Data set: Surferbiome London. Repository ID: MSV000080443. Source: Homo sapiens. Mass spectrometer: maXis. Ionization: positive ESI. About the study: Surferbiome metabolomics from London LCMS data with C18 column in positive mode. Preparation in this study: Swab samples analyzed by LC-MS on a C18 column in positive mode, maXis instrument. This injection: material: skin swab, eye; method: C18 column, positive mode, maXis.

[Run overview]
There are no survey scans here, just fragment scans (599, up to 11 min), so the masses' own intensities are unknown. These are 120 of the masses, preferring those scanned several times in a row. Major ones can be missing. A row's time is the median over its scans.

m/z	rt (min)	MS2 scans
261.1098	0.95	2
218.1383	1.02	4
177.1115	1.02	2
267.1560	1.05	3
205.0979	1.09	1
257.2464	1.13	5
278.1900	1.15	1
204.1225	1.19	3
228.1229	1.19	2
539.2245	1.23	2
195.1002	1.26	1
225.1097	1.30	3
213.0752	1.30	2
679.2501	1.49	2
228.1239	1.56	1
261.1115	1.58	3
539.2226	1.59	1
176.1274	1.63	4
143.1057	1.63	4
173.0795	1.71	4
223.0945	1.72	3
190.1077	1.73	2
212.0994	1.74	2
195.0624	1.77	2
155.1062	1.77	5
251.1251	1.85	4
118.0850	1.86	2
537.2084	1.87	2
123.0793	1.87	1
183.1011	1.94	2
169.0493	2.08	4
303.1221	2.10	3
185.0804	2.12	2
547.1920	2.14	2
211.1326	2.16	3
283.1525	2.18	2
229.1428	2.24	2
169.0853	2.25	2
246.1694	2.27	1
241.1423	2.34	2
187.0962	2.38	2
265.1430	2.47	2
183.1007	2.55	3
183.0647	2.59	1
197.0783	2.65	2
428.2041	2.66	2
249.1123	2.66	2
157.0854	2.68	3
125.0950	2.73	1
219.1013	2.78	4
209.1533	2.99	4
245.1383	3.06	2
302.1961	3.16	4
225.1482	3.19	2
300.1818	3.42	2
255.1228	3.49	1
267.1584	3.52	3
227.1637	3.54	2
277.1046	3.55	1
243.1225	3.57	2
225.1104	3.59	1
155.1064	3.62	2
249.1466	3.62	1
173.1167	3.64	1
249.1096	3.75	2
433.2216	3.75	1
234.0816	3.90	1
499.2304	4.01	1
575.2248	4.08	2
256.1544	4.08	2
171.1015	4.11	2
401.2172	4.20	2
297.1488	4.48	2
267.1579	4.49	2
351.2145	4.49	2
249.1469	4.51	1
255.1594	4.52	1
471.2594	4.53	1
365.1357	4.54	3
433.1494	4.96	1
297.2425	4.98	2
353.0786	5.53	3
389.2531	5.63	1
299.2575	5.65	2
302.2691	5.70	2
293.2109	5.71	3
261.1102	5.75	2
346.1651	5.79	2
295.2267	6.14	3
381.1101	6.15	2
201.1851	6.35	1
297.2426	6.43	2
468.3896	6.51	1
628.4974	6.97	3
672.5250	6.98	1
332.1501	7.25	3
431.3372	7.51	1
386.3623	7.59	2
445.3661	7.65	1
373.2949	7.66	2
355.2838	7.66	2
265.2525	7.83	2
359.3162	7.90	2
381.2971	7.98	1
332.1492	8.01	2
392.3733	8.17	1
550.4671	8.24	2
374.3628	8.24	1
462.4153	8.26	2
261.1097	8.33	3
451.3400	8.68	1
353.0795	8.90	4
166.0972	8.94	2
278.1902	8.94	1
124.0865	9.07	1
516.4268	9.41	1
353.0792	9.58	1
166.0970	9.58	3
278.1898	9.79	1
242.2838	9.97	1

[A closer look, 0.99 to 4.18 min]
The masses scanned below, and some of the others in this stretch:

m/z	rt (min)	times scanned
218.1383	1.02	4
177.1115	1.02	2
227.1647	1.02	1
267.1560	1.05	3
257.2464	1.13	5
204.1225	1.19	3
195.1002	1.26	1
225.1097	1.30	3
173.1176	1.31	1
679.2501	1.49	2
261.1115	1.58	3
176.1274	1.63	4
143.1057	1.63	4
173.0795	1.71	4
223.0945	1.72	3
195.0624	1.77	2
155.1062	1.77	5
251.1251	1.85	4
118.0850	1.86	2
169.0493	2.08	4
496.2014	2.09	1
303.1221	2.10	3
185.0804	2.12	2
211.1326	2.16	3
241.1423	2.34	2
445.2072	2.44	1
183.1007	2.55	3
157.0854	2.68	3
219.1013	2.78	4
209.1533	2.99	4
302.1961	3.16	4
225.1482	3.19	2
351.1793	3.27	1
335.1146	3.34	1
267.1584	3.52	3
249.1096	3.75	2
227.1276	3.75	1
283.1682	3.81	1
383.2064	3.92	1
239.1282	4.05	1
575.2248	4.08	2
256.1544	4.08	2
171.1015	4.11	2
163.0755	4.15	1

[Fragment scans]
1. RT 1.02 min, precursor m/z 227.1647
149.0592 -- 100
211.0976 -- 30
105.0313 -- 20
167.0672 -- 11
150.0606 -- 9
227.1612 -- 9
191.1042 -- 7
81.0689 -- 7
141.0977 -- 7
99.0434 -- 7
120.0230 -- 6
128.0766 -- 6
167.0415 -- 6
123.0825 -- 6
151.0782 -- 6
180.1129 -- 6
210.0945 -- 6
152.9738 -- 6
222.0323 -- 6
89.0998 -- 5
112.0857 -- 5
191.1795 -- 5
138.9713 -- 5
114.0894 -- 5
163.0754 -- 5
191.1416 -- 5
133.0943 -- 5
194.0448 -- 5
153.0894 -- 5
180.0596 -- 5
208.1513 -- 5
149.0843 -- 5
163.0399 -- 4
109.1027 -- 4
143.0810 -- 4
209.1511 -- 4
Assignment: Ion formula probably C13H23O3+. Some main peaks are unassigned, so the spectrum may be mixed.

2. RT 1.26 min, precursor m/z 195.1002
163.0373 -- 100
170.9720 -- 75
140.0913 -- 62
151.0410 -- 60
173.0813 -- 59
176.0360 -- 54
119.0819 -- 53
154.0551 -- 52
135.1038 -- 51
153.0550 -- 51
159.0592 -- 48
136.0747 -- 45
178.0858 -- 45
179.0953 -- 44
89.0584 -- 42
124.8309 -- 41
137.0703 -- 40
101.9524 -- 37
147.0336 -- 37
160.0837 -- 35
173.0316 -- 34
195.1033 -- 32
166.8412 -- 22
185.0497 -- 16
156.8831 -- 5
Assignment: Ion formula probably C9H16NaO3+. Another ion of the same compound would help confirm this. Some main peaks are unassigned, so the spectrum may be mixed.

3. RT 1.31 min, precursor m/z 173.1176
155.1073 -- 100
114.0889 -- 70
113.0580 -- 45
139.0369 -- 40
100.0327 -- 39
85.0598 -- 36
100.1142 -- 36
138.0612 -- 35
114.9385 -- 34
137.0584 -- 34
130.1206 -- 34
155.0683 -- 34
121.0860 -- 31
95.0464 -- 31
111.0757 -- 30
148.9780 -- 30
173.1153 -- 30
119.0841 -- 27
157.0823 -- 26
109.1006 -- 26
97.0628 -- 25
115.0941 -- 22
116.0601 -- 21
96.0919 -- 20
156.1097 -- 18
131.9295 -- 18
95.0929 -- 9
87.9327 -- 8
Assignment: Ion formula probably C9H17O3+. Some main peaks are unassigned, so the spectrum may be mixed.

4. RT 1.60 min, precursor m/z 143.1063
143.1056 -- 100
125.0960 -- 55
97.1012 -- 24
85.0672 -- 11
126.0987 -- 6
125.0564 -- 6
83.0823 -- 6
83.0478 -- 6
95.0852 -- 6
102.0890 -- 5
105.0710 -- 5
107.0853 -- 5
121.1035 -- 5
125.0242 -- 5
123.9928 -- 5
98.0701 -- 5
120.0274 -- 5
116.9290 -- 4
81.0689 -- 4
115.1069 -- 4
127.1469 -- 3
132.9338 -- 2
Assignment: Composition C8H15O2+; not identified further.
Possible structures for C8H14O2 [M+H]+ (probability): 0.29 CCCC1CCCC(=O)O1; 0.19 gamma-Octanolactone, CCCCC1CCC(=O)O1; 0.06 4-butyloxolan-2-one, CCCCC1COC(=O)C1; 0.46 none of these
Fragment ions: 143.1056 precursor; 125.0960 C8H13O+ (H2O lost); 107.0853 C8H11+ (2 H2O lost); 97.1012 C7H13+ (CH2O2 lost); 95.0852 C7H11+ (CH4O2 lost); 83.0478 C5H7O+ (C3H8O lost); 81.0689 C6H9+ (C2H6O2 lost)

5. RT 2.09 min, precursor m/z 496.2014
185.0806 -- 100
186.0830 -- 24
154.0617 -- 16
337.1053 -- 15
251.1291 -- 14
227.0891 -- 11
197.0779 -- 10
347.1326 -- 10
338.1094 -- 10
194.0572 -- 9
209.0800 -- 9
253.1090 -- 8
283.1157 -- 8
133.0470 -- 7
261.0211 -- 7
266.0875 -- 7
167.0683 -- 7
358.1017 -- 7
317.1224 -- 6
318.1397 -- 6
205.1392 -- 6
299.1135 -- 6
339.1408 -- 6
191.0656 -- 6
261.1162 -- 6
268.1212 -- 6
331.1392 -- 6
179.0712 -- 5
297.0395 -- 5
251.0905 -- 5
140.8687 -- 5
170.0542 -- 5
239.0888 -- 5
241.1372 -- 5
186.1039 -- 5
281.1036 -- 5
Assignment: C20H34NO13+; most likely C20H30O13 as [M+NH4]+. No structure assigned.
Possible structures for C20H30O13 [M+NH4]+ (probability): 0.10 COc1cc(OC2OC(COC3OCC(O)C(O)C3O)C(O)C(O)C2O)cc(OC)c1OC; 0.05 COc1cc(OC2OC(COC3OC(CO)C(O)C3O)C(O)C(O)C2O)cc(OC)c1OC; 0.03 Kelampayoside A, COc1cc(OC2OC(COC3OCC(O)(CO)C3O)C(O)C(O)C2O)cc(OC)c1OC; 0.82 none of these
Fragment ions: 347.1326 C15H23O9+; 339.1408 C17H23O7+; 331.1392 C15H23O8+; 318.1397 C10H24NO10+; 317.1224 C14H21O8+; 283.1157 C14H19O6+; 266.0875 C9H16NO8+; 251.1291 C17H17NO+•; 251.0905 C13H15O5+; 227.0891 C11H15O5+; 209.0800 C11H13O4+; 185.0806 C9H13O4+; 154.0617 C8H10O3+•

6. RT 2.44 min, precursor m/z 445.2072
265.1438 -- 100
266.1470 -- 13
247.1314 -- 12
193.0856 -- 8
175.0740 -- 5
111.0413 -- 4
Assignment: [M+H]+ of C21H32O10; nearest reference CC(C=CC1(O)C2(C)COC1(C)CC(OC1OC(CO)C(O)C(O)C1O)C2)=CC(=O)O, or a close isomer. Compound class: Lipids and lipid-like molecules > Prenol lipids.
Fragment ions: 265.1438 C15H21O4+; 247.1314 C15H19O3+; 193.0856 C11H13O3+

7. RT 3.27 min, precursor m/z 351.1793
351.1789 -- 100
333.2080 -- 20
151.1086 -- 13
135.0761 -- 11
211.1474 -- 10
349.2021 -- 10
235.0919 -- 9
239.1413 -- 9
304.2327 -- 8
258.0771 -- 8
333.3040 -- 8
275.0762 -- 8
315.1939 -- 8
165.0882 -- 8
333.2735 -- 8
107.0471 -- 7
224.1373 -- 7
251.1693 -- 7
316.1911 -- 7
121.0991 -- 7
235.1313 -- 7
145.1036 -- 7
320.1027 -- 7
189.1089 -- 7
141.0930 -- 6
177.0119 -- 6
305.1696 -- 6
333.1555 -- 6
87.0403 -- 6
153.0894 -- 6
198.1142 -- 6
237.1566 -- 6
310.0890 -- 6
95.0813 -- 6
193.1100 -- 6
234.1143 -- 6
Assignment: Ion formula probably C19H27O6+. The call may need more than this one scan.

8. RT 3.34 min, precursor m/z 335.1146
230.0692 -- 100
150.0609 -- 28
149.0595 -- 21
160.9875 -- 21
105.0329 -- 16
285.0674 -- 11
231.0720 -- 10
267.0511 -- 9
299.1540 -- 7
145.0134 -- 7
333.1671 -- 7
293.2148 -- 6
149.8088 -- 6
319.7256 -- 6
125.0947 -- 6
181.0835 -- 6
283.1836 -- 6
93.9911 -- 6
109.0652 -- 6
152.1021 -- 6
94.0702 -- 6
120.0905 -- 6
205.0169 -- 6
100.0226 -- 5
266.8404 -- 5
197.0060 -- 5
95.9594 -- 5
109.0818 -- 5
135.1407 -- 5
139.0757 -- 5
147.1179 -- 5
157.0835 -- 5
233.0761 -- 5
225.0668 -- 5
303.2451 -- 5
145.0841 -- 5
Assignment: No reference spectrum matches. No confident formula. Low-mass fragments fit 145.0134 C5H5O5+, 139.0757 C8H11O2+, 109.0652 C7H9O+.

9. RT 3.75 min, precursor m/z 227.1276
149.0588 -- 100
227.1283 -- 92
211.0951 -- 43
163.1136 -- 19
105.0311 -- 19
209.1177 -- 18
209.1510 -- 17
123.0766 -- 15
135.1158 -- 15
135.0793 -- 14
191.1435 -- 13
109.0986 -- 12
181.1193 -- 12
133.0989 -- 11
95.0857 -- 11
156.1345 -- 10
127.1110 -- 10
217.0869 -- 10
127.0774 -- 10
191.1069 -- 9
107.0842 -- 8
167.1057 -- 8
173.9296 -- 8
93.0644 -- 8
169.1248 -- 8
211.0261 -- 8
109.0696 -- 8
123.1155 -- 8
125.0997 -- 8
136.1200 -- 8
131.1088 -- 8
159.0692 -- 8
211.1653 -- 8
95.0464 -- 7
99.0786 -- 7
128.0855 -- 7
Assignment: Composition C12H19O4+; not identified further.
Fragment ions: 227.1283 precursor; 211.0951 C11H15O4+ (CH4 lost); 209.1177 C12H17O3+ (H2O lost); 191.1069 C12H15O2+ (2 H2O lost); 167.1057 C10H15O2+ (C2H4O2 lost); 149.0588 C9H9O2+; 135.1158 C10H15+ (C2H4O4 lost); 135.0793 C9H11O+ (C3H8O3 lost); 127.1110 C8H15O+; 123.1155 C9H15+; 107.0842 C8H11+; 95.0857 C7H11+

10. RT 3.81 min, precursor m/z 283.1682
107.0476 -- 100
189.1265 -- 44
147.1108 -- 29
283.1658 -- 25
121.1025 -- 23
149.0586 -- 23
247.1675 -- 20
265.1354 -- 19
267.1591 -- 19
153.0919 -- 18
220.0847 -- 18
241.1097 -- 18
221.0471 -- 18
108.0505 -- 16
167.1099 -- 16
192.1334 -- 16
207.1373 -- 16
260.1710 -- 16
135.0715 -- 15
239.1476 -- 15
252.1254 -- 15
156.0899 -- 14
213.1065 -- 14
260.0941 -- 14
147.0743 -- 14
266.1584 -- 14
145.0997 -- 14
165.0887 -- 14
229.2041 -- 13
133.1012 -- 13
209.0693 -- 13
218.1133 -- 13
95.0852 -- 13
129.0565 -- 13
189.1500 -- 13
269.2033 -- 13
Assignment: Ion formula probably C19H23O2+. A better scan would help confirm this. Some main peaks are unassigned, so the spectrum may be mixed.

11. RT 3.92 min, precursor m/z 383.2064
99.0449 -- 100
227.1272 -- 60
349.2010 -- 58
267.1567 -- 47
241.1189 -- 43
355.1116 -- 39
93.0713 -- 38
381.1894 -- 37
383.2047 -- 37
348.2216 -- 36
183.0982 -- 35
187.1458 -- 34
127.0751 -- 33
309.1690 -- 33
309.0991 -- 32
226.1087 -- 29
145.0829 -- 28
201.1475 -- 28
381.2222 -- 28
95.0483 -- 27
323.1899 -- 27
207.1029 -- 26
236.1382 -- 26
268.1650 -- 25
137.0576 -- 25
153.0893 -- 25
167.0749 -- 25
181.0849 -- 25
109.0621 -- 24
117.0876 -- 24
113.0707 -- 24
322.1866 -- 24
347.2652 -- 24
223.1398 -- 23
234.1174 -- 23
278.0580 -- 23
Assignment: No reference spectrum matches. No confident formula. Low-mass fragments fit 127.0751 C7H11O2+, 113.0707 C5H9N2O+.

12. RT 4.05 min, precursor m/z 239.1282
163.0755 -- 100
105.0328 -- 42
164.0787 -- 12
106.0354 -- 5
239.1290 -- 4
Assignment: C13H19O4+; most likely C13H18O4 as [M+H]+. No structure assigned. Class: Benzene and substituted derivatives.
Fragment ions: 239.1290 precursor; 163.0755 C10H11O2+ (C3H8O2 lost); 105.0328 C7H5O+

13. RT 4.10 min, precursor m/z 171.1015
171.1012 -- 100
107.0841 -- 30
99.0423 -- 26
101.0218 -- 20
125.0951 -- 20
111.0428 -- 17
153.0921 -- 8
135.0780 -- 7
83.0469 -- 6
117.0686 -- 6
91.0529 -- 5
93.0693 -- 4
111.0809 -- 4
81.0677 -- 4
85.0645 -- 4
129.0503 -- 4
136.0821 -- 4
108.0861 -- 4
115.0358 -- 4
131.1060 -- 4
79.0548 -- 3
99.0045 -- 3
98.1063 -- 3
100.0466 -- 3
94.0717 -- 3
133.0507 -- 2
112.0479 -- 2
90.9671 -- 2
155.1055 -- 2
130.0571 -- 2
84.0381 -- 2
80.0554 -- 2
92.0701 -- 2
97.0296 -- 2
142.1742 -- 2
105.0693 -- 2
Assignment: C9H15O3+; most likely C9H14O3 as [M+H]+. No structure assigned.
Fragment ions: 171.1012 precursor; 125.0951 C8H13O+ (CH2O2 lost); 117.0686 C9H9+ (3 H2O lost); 111.0809 C7H11O+ (C2H4O2 lost); 111.0428 C6H7O2+ (C3H8O lost); 107.0841 C8H11+ (CH2O2 + H2O lost); 105.0693 C8H9+; 93.0693 C7H9+ (C2H6O3 lost); 91.0529 C7H7+; 85.0645 C5H9O+ (C4H6O2 lost); 79.0548 C6H7+ (C3H8O3 lost)

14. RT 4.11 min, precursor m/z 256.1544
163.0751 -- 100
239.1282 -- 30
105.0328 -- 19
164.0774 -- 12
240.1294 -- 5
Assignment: C13H22NO4+; most likely C13H18O4 as [M+NH4]+. No structure assigned. Class: Benzene and substituted derivatives.
Possible structures for C13H18O4 [M+NH4]+ (probability): 0.28 1-(2-hydroxypropoxy)propan-2-yl benzoate, CC(O)COCC(C)OC(=O)c1ccccc1; 0.09 1-(1-hydroxypropan-2-yloxy)propan-2-yl benzoate, CC(CO)OCC(C)OC(=O)c1ccccc1; 0.07 2-(2-hydroxypropoxy)propyl benzoate, CC(O)COC(C)COC(=O)c1ccccc1; 0.03 2-(1-hydroxypropan-2-yloxy)propyl benzoate, CC(CO)OC(C)COC(=O)c1ccccc1; 0.53 none of these
Fragment ions: 239.1282 C13H19O4+ (NH3 lost); 163.0751 C10H11O2+; 105.0328 C7H5O+

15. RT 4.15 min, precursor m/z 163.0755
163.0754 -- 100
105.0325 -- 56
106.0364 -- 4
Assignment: Composition C10H11O2+; not identified further.
Possible structures (probability): 0.24 Allyl benzoate, C=CCOC(=O)c1ccccc1 as [M+H]+; 0.11 Benzoylacetone, CC(=O)CC(=O)c1ccccc1 as [M+H]+; 0.06 3-hydroxypropyl benzoate, O=C(OCCCO)c1ccccc1 as [M+H-H2O]+; 0.59 none of these
Fragment ions: 163.0754 precursor; 105.0325 C7H5O+ (C3H6O lost)

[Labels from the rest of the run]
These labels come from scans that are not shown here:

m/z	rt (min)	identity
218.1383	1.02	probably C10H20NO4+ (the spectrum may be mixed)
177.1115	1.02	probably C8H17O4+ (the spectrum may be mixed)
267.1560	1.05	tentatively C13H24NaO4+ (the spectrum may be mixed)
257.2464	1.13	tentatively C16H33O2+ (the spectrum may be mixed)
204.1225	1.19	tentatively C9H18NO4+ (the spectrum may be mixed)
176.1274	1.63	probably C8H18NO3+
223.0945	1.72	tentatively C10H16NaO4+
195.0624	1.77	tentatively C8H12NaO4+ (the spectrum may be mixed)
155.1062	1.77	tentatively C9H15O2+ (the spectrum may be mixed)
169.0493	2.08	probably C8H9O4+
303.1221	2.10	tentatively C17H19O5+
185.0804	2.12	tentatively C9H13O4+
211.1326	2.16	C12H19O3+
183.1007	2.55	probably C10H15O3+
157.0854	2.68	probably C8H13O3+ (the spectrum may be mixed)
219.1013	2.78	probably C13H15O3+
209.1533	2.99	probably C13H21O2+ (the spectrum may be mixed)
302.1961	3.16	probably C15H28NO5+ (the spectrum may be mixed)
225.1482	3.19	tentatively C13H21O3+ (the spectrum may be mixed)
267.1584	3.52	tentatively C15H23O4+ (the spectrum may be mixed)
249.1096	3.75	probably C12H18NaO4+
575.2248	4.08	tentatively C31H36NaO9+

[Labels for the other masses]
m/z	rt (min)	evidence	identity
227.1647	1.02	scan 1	tentatively C13H23O3+ (the spectrum may be mixed)
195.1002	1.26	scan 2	tentatively C9H16NaO3+ (the spectrum may be mixed)
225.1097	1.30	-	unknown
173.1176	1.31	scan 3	tentatively C9H17O3+ (the spectrum may be mixed)
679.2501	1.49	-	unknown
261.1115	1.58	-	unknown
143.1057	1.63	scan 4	C8H15O2+
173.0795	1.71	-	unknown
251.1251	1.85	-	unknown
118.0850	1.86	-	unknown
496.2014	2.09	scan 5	probably C20H30O13 [M+NH4]+
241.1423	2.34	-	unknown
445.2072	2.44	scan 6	tentatively CC(C=CC1(O)C2(C)COC1(C)CC(OC1OC(CO)C(O)C(O)C1O)C2)=CC(=O)O or an isomer, C21H32O10 [M+H]+
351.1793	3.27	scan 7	tentatively C19H27O6+
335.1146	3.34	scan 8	unknown
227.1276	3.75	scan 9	C12H19O4+
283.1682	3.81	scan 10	tentatively C19H23O2+ (the spectrum may be mixed)
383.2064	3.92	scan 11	unknown
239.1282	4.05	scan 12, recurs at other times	probably C13H18O4 [M+H]+ (perhaps background, or a peak's tail)
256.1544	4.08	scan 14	probably C13H18O4 [M+NH4]+
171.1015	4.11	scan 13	probably C9H14O3 [M+H]+
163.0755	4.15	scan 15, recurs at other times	C10H11O2+ (perhaps background, or a peak's tail)